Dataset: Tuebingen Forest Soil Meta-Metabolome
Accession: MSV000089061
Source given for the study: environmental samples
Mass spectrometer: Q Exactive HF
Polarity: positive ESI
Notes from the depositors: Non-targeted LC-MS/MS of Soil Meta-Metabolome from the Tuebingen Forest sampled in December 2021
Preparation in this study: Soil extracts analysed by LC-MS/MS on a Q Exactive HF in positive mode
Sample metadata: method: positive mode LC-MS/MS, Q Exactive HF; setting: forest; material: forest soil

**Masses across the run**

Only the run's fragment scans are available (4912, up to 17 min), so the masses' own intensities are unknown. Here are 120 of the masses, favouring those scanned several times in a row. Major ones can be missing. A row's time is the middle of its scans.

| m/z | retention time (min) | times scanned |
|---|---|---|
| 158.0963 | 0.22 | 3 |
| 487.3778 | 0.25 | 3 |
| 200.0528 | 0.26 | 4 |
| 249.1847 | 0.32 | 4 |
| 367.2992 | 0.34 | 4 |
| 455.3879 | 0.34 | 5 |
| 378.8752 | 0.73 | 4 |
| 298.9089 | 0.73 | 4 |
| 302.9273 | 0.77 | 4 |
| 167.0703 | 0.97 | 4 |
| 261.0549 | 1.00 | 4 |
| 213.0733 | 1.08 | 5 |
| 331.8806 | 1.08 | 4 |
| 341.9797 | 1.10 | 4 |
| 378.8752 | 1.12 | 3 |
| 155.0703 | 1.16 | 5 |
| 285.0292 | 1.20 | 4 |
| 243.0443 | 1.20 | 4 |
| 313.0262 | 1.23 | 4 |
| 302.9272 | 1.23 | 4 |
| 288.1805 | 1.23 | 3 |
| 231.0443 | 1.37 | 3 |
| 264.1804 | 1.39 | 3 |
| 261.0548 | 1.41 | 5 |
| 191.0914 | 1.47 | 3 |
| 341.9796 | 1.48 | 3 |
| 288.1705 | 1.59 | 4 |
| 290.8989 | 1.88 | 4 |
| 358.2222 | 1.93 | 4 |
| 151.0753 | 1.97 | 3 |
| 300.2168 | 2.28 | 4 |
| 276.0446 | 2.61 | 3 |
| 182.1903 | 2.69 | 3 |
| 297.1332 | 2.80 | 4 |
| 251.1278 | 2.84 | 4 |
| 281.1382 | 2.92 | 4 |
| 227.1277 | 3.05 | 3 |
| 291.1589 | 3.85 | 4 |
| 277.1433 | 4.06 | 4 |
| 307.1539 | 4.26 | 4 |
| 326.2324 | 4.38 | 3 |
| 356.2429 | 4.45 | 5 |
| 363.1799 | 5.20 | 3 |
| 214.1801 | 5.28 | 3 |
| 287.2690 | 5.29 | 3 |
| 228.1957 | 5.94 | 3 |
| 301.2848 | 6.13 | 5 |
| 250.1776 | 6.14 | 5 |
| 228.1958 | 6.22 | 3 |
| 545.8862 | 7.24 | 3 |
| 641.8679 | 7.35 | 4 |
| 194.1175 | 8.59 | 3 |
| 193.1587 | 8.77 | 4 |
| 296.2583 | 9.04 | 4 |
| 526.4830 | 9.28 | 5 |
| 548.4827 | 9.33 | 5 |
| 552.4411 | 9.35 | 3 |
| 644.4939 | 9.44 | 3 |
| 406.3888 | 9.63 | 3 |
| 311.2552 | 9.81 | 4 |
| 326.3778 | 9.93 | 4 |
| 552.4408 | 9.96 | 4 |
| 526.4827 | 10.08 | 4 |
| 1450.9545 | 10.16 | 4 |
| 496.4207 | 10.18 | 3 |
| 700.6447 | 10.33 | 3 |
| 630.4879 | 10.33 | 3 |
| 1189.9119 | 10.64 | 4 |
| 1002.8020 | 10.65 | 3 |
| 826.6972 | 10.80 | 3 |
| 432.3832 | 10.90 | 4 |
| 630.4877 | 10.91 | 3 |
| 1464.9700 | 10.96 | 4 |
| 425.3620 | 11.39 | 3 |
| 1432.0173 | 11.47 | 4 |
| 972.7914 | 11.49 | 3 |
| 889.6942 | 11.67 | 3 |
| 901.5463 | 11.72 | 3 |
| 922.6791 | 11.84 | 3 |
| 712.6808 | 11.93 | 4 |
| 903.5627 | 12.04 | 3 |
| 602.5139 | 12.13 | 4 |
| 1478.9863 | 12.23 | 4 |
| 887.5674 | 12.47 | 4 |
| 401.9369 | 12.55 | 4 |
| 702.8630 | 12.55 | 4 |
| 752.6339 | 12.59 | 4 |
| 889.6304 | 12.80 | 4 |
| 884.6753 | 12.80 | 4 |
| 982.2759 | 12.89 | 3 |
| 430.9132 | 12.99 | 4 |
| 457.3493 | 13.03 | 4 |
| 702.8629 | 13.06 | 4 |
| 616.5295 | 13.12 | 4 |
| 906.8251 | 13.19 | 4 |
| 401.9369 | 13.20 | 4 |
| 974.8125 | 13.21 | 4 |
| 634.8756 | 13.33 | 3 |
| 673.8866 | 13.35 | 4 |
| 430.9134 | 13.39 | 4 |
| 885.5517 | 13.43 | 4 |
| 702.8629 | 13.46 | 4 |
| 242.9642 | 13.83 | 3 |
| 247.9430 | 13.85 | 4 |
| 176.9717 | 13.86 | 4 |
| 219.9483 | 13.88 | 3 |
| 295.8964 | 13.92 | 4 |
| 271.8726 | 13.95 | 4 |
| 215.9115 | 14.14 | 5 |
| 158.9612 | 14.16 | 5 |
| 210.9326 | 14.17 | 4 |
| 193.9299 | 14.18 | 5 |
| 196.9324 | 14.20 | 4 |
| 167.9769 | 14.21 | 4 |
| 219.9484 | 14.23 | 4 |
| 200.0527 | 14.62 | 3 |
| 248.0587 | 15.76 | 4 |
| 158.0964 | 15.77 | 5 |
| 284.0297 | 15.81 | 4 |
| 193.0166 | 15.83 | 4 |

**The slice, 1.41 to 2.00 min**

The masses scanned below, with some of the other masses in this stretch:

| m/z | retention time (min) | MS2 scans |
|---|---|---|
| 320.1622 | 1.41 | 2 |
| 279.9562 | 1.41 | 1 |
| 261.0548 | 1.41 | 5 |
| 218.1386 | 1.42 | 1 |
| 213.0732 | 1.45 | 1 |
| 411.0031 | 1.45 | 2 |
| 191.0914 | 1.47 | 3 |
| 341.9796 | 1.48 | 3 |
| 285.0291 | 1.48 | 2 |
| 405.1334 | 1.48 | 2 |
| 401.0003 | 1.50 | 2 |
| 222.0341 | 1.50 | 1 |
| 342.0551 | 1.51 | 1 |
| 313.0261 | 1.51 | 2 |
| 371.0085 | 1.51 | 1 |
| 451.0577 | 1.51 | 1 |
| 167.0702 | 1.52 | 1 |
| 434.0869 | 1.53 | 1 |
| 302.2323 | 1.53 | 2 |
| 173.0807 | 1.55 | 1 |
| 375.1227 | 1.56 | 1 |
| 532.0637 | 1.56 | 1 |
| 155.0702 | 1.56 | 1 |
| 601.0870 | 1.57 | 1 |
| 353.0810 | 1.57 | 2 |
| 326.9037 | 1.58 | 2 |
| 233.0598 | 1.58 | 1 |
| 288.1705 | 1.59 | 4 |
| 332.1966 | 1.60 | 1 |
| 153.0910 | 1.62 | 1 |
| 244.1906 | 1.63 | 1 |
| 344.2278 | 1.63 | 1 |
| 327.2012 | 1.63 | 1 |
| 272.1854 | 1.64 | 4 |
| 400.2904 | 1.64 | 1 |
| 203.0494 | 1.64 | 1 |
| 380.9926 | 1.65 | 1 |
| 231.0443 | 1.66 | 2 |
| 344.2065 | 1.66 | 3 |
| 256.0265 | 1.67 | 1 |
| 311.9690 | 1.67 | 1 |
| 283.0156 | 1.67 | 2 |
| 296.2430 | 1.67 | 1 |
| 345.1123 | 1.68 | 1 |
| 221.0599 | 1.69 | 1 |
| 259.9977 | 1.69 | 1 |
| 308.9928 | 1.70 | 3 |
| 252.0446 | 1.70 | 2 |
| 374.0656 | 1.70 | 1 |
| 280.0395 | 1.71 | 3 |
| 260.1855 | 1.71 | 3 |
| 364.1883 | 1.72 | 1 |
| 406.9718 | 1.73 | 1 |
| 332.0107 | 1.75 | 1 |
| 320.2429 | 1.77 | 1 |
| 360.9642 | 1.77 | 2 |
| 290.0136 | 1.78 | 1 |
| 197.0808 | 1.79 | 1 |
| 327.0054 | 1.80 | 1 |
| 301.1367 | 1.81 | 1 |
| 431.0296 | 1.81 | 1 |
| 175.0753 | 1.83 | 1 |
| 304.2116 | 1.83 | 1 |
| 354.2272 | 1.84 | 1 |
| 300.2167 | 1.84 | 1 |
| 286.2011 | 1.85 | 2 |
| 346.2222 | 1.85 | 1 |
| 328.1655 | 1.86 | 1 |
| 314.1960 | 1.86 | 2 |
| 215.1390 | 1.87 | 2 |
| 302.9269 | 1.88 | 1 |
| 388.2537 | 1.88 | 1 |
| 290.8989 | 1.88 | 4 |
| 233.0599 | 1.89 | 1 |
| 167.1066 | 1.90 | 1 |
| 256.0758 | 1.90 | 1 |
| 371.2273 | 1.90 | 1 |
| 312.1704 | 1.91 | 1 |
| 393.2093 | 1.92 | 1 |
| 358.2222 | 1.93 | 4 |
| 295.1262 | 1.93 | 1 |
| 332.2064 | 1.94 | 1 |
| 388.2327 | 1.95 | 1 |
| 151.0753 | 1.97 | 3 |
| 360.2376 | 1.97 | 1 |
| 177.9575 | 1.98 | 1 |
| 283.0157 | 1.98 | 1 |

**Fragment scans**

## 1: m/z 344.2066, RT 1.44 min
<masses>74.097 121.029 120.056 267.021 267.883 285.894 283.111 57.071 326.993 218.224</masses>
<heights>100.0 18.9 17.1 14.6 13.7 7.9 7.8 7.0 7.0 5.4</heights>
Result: Best ion formula, uncertain: C17H30NO6+. (p = 0.67).
Annotated peaks: 57.071 = C4H9+ | 74.097 = C4H12N+ | 121.029 = C7H5O2+

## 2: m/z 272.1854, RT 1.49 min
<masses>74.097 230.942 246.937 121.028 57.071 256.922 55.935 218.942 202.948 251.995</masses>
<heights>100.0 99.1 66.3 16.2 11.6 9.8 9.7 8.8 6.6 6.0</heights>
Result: The ion is C14H26NO4+. Much of the strong signal is not assigned to this ion.

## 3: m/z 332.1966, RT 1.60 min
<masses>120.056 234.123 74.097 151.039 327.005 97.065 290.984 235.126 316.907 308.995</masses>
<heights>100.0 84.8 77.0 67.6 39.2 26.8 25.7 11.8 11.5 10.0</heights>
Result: Best ion formula, uncertain: C18H26N3O3+. (p = 0.68).
Annotated peaks: 74.097 = C4H12N+ | 97.065 = C6H9O+ | 120.056 = C6H6N3+ | 151.039 = C8H7O3+ | 234.123 = C12H16N3O2+

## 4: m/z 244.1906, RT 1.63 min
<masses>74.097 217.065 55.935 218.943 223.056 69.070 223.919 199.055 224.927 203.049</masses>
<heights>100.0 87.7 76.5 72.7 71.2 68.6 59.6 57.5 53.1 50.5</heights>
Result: Best ion formula, uncertain: C13H26NO3+. Much of the strong signal is not assigned to this ion.

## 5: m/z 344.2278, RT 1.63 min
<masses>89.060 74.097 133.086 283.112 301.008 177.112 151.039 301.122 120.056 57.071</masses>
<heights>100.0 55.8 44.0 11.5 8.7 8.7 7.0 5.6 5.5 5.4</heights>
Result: The ion is C14H34NO8+. (p = 1.00).
Annotated peaks: 57.071 = C4H9+ | 89.060 = C4H9O2+ | 151.039 = C8H7O3+ | 177.112 = C8H17O4+

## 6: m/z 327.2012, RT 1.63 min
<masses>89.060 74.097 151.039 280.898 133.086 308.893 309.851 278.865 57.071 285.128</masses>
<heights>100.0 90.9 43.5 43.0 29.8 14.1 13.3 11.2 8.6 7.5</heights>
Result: [M+H]+ of C14H30O8, probably heptaethylene glycol, OCCOCCOCCOCCOCCOCCOCCO. (p = 0.89).
Annotated peaks: 57.071 = C4H9+ | 89.060 = C4H9O2+ (*CCOCCO) | 151.039 = C8H7O3+
Candidates for C14H30O8 [M+H]+, with the chance of each: 0.89 heptaethylene glycol, OCCOCCOCCOCCOCCOCCOCCO | 0.11 something else

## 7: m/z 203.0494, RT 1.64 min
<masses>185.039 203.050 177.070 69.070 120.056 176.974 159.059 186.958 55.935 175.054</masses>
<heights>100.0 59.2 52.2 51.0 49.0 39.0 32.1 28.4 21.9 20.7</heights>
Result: Mass differences fit H2O to 185.039, CO to 175.054, CO2 to 159.059. Small ions: 69.070 C5H9+.

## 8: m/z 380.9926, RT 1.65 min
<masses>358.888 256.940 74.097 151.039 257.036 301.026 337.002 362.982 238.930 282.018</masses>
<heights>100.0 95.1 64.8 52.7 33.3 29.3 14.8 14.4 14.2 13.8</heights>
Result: Mass differences fit H2O to 362.982. Small ions: 151.039 C8H7O3+, 74.097 C4H12N+.

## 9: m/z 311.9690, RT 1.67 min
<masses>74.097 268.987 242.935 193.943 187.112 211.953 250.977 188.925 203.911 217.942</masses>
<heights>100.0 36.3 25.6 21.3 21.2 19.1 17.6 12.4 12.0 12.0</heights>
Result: Small ions: 74.097 C4H12N+.

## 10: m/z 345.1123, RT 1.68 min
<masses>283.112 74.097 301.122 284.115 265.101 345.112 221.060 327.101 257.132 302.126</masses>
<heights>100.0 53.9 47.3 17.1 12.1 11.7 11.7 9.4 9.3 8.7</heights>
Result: Mass differences fit CO2 to 301.122. Small ions: 74.097 C4H12N+.

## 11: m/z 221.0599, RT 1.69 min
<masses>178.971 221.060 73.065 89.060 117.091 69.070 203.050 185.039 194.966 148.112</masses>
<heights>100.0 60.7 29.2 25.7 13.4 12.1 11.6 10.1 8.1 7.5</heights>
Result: Mass differences fit H2O to 203.050, 2 H2O to 185.039. Small ions: 117.091 C6H13O2+, 89.060 C4H9O2+, 69.070 C5H9+. Commonly read as 89.060 (polyethylene glycol unit), though other structures fit.

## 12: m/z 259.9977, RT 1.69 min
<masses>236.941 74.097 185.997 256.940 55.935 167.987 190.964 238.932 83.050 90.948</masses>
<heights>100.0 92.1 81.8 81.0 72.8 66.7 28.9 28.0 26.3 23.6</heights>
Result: Mass differences fit C2H2O3 to 185.997.

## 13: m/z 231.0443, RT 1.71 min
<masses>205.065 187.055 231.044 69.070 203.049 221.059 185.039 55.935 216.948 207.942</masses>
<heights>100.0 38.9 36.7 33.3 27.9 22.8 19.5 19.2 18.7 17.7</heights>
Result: Mass differences fit CO to 203.049, CO2 to 187.055, CH2O2 to 185.039. Small ions: 69.070 C5H9+.

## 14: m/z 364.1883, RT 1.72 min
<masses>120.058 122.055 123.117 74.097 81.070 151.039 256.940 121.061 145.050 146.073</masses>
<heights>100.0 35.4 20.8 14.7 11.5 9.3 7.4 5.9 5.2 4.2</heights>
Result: Best ion formula, uncertain: C17H31ClNO5+. (p = 0.69).
Annotated peaks: 74.097 = C4H12N+ | 81.070 = C6H9+ | 120.058 = C5H11ClN+ | 123.117 = C9H15+ | 145.050 = C6H9O4+ | 146.073 = C7H13ClN+ | 151.039 = C8H7O3+
Candidates for C17H30ClNO5 [M+H]+, with the chance of each: 0.20 CC1(C)CC(OC(=O)CCC(=O)OCCO)CC(C)(C)N1CCCl (in silico) | 0.80 something else

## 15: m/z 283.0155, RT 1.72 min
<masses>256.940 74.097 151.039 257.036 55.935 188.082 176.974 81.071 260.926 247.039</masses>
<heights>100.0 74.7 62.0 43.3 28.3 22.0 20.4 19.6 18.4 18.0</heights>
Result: Mass differences fit HCl to 247.039. Small ions: 74.097 C4H12N+.

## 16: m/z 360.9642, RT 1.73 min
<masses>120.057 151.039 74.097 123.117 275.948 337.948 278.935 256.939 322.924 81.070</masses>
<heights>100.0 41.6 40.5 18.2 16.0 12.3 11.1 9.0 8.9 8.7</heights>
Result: Small ions: 151.039 C8H7O3+, 123.117 C9H15+, 81.070 C6H9+, 74.097 C4H12N+.

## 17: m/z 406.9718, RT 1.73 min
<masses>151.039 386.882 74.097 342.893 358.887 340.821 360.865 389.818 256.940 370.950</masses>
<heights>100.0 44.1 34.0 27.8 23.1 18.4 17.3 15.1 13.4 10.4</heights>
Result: Reads as inorganic or metal-containing ion. (p = 0.65)

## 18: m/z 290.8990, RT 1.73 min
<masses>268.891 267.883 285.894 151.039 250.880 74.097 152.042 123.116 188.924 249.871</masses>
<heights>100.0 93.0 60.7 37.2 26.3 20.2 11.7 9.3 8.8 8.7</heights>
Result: Unassigned.

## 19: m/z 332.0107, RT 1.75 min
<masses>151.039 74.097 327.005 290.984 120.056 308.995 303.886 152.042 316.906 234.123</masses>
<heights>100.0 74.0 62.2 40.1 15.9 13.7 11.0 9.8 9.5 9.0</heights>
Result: Small ions: 120.056 C6H6N3+, 74.097 C4H12N+.

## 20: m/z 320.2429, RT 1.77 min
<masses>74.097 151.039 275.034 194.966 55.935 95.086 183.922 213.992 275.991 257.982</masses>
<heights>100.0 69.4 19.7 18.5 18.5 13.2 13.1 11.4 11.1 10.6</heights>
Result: Best ion formula, uncertain: C16H34NO5+.

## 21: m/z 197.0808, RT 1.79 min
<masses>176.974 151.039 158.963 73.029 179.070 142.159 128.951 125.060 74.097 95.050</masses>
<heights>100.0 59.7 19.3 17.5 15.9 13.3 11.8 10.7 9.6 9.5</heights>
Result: Ion C10H13O4+, likely [M+H]+ of C10H12O4; structure open. Much of the strong signal is not assigned to this ion.

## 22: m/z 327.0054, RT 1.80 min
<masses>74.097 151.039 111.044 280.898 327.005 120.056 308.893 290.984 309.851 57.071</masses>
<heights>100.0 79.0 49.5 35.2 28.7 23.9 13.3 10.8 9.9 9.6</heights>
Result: Small ions: 120.056 C6H6N3+, 111.044 C6H7O2+, 74.097 C4H12N+.

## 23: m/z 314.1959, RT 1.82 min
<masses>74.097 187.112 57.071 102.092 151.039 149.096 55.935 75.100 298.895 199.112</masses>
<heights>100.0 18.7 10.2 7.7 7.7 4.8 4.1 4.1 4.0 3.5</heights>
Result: The ion is C16H28NO5+. (p = 0.99).
Annotated peaks: 57.071 = C4H9+ | 149.096 = C10H13O+ | 151.039 = C8H7O3+ | 187.112 = C13H15O+

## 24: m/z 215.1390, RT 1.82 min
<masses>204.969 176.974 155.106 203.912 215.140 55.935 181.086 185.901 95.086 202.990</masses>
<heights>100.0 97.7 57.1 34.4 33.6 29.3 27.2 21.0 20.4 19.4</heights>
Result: Best ion formula, uncertain: C10H19N2O3+. Another ion of the same compound would help confirm this. Much of the strong signal is not assigned to this ion.

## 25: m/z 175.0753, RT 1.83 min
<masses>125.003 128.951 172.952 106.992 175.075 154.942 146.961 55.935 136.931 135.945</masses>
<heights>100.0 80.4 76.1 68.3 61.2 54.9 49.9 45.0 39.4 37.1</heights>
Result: The ion is C11H11O2+. This scan alone may not settle the call. Much of the strong signal is not assigned to this ion.

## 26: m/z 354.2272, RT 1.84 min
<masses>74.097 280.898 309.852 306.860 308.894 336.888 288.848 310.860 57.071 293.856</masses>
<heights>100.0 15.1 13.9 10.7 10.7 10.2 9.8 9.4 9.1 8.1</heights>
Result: Best ion formula, uncertain: C19H32NO5+. (p = 0.81).
Annotated peaks: 57.071 = C4H9+ | 74.097 = C4H12N+

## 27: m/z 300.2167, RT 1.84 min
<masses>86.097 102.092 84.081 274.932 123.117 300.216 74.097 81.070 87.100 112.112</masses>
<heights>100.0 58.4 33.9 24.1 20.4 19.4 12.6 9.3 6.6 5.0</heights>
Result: The ion is C16H30NO4+. This scan alone may not settle the call. (p = 0.94).
Annotated peaks: 74.097 = C4H12N+ | 81.070 = C6H9+ | 84.081 = C5H10N+ | 86.097 = C5H12N+ | 102.092 = C5H12NO+ | 112.112 = C7H14N+ | 123.117 = C9H15+ | 300.216 = precursor

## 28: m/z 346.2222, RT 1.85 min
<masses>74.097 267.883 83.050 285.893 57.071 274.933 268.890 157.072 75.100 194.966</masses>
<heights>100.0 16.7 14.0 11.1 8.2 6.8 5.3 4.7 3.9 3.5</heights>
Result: Ion C17H32NO6+, likely [M+H]+ of C17H31NO6; structure open. (p = 0.71).
Annotated peaks: 57.071 = C4H9+ | 74.097 = C4H12N+ | 83.050 = C5H7O+
Candidates for C17H31NO6 [M+H]+, with the chance of each: 0.10 CC(C)CNC(=O)C=CCCC(C)OC1CC(O)C(O)C(CO)O1 | 0.04 CC(C)CNC(=O)C=CCCC(C)OC1OC(CO)C(O)CC1O | 0.86 something else

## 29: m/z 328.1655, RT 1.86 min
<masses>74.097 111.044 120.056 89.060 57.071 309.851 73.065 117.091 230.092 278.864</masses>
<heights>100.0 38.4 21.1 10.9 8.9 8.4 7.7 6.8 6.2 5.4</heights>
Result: Formula candidates: C18H22N3O3+, score 0.82. If right, neutral C18H21N3O3, [M+H]+. If C18H22N3O3+: assigned ions: 230.092 C12H12N3O2+, 120.056 C6H6N3+, 117.091 C6H13O2+, 111.044 C6H7O2+, 74.097 C4H12N+, 73.065 C4H9O+, 57.071 C4H9+.

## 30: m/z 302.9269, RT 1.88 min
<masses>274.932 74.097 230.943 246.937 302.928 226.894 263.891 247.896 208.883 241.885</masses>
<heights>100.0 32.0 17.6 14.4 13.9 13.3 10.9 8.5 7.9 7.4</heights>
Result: Reads as inorganic or metal-containing ion. (p = 0.80)

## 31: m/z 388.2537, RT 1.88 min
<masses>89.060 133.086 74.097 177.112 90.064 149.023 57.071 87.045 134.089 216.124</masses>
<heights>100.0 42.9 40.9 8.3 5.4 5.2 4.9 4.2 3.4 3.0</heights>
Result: The ion is C16H38NO9+. (p = 0.91). Likely class: Organooxygen compounds.
Annotated peaks: 57.071 = C4H9+ | 87.045 = C4H7O2+ | 89.060 = C4H9O2+ | 149.023 = C8H5O3+ | 177.112 = C8H17O4+

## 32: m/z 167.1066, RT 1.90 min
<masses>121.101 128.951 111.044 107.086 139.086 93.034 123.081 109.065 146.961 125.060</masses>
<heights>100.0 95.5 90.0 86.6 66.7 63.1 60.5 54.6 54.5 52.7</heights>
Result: Ion C10H15O2+, likely [M+H]+ of C10H14O2; structure open. (p = 0.93).
Annotated peaks: 93.034 = C6H5O+ | 107.086 = C8H11+ | 109.065 = C7H9O+ | 111.044 = C6H7O2+ | 123.081 = C8H11O+ | 125.060 = C7H9O2+

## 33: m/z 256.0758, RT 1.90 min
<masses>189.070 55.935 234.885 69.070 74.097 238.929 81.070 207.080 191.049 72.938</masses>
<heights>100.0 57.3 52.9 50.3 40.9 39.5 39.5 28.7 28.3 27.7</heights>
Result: Small ions: 81.070 C6H9+, 74.097 C4H12N+, 69.070 C5H9+.

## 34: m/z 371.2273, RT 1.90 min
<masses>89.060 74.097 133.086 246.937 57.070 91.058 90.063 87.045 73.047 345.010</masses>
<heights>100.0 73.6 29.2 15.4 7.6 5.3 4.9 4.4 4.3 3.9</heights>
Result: [M+H]+ of C16H34O9, probably Octaethylene glycol, OCCOCCOCCOCCOCCOCCOCCOCCO. (p = 0.74).
Annotated peaks: 57.070 = C4H9+ | 87.045 = C4H7O2+ | 89.060 = C4H9O2+ (*CCOCCO)
Candidates for C16H34O9 [M+H]+, with the chance of each: 0.74 Octaethylene glycol, OCCOCCOCCOCCOCCOCCOCCOCCO | 0.26 something else

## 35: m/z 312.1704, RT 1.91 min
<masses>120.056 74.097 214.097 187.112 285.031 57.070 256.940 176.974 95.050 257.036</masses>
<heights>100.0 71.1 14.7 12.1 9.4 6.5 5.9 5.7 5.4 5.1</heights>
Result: Best ion formula, uncertain: C18H22N3O2+. (p = 0.69).
Annotated peaks: 57.070 = C4H9+ | 74.097 = C4H12N+ | 95.050 = C6H7O+ | 120.056 = C6H6N3+ | 187.112 = C13H15O+ | 214.097 = C12H12N3O+

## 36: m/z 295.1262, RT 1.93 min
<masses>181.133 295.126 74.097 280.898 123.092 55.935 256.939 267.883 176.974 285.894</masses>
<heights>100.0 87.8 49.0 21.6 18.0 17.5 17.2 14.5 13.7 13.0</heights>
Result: Small ions: 123.092 C7H11N2+, 74.097 C4H12N+.

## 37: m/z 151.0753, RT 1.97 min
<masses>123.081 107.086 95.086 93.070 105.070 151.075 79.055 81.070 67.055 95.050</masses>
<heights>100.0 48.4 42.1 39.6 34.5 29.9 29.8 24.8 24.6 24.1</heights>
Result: The ion is C9H11O2+. (p = 1.00).
Annotated peaks: 67.055 = C5H7+ | 79.055 = C6H7+ | 81.070 = C6H9+ | 93.070 = C7H9+ | 95.050 = C6H7O+ | 95.086 = C7H11+ | 105.070 = C8H9+ | 107.086 = C8H11+ | 123.081 = C8H11O+ | 151.075 = precursor

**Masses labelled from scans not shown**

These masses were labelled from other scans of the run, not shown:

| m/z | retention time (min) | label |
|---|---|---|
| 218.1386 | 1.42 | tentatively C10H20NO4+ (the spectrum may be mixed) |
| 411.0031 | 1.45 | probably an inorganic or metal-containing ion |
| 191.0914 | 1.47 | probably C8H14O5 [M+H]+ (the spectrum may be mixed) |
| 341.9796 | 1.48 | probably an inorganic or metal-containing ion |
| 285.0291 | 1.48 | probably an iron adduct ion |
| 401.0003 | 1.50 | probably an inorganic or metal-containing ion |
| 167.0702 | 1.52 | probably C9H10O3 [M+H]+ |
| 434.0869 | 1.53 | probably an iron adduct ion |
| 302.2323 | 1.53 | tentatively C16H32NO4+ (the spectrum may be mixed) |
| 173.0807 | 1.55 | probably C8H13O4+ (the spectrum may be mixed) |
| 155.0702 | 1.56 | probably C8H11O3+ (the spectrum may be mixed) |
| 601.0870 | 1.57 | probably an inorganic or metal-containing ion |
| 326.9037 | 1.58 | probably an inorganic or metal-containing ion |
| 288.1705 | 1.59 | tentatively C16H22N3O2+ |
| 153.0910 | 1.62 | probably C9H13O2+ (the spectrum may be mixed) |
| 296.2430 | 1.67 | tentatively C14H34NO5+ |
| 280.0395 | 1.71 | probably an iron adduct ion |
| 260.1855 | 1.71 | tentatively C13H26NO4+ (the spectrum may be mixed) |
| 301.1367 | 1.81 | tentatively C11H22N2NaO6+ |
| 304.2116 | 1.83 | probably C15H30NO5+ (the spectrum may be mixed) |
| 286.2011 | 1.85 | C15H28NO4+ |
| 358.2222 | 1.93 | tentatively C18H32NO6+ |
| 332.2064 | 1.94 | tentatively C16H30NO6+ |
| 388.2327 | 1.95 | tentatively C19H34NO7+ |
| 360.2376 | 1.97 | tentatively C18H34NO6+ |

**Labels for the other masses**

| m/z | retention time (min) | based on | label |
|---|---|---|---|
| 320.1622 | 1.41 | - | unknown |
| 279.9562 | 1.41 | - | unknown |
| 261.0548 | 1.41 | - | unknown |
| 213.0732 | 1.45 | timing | probably [M+Na]+ of the molecule that gives 191.0914 (C8H14O5) |
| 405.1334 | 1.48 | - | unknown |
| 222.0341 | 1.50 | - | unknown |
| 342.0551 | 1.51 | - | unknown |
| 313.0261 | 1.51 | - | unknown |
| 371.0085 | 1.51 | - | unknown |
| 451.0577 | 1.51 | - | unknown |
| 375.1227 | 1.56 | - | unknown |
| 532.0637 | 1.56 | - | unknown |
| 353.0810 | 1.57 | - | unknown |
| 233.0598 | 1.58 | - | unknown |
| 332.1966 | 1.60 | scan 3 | tentatively C18H26N3O3+ |
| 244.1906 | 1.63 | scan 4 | tentatively C13H26NO3+ (the spectrum may be mixed) |
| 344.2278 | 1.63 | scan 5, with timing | probably [M+NH4]+ of the molecule that gives 327.2012 (likely heptaethylene glycol), usually a lab contaminant |
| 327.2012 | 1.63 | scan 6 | likely heptaethylene glycol, C14H30O8 [M+H]+, usually a lab contaminant |
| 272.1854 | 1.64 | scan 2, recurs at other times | probably C14H26NO4+ (the spectrum may be mixed) (perhaps background, or a peak's tail) |
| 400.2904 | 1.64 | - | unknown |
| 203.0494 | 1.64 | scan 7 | unknown |
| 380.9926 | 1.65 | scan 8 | unknown |
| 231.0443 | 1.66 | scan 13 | unknown |
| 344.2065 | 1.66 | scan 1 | tentatively C17H30NO6+ |
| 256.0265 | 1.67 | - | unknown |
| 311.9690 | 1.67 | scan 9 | unknown |
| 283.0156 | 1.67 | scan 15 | unknown |
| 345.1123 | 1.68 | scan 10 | unknown |
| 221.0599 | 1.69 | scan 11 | unknown |
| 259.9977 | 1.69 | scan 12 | unknown |
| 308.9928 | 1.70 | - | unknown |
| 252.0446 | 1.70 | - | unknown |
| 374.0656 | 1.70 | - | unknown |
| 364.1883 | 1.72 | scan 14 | tentatively C17H31ClNO5+ |
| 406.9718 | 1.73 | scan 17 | probably an inorganic or metal-containing ion |
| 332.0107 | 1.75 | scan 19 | unknown |
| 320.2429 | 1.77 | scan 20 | tentatively C16H34NO5+ |
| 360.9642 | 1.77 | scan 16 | unknown |
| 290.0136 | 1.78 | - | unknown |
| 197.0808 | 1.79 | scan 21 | probably C10H12O4 [M+H]+ (the spectrum may be mixed) |
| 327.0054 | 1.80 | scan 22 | unknown |
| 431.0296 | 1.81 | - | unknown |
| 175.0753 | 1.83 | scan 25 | probably C11H11O2+ (the spectrum may be mixed) |
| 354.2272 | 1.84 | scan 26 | tentatively C19H32NO5+ |
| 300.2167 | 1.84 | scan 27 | probably C16H30NO4+ |
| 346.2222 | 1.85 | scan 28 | probably C17H31NO6 [M+H]+ |
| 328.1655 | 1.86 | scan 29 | unknown |
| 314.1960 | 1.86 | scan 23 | C16H28NO5+ |
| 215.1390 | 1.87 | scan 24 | tentatively C10H19N2O3+ (the spectrum may be mixed) |
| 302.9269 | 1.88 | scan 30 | probably an inorganic or metal-containing ion |
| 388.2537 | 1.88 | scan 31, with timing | probably [M+NH4]+ of the molecule that gives 371.2273 (likely Octaethylene glycol), usually a lab contaminant |
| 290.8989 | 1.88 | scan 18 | unknown |
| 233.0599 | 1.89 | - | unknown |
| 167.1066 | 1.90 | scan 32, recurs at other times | probably C10H14O2 [M+H]+ (perhaps background, or a peak's tail) |
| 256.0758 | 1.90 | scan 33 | unknown |
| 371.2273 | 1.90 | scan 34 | likely Octaethylene glycol, C16H34O9 [M+H]+, usually a lab contaminant |
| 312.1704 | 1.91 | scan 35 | tentatively C18H22N3O2+ |
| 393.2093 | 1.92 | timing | probably [M+Na]+ of the molecule that gives 371.2273 (likely Octaethylene glycol), usually a lab contaminant |
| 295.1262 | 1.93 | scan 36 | unknown |
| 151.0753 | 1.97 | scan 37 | C9H11O2+ |
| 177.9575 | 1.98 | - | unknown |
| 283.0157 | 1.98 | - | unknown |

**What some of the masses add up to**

- At 1.47 min, 2 masses probably come from one molecule, C8H14O5: 191.0914 [M+H]+ and 213.0732 [M+Na]+.
- At 1.63 min, 2 masses probably come from one molecule, likely heptaethylene glycol (C14H30O8), usually a lab contaminant: 327.2012 [M+H]+ and 344.2278 [M+NH4]+.
- At 1.90 min, 3 masses probably come from one molecule, likely Octaethylene glycol (C16H34O9), usually a lab contaminant: 371.2273 [M+H]+, 393.2093 [M+Na]+ and 388.2537 [M+NH4]+.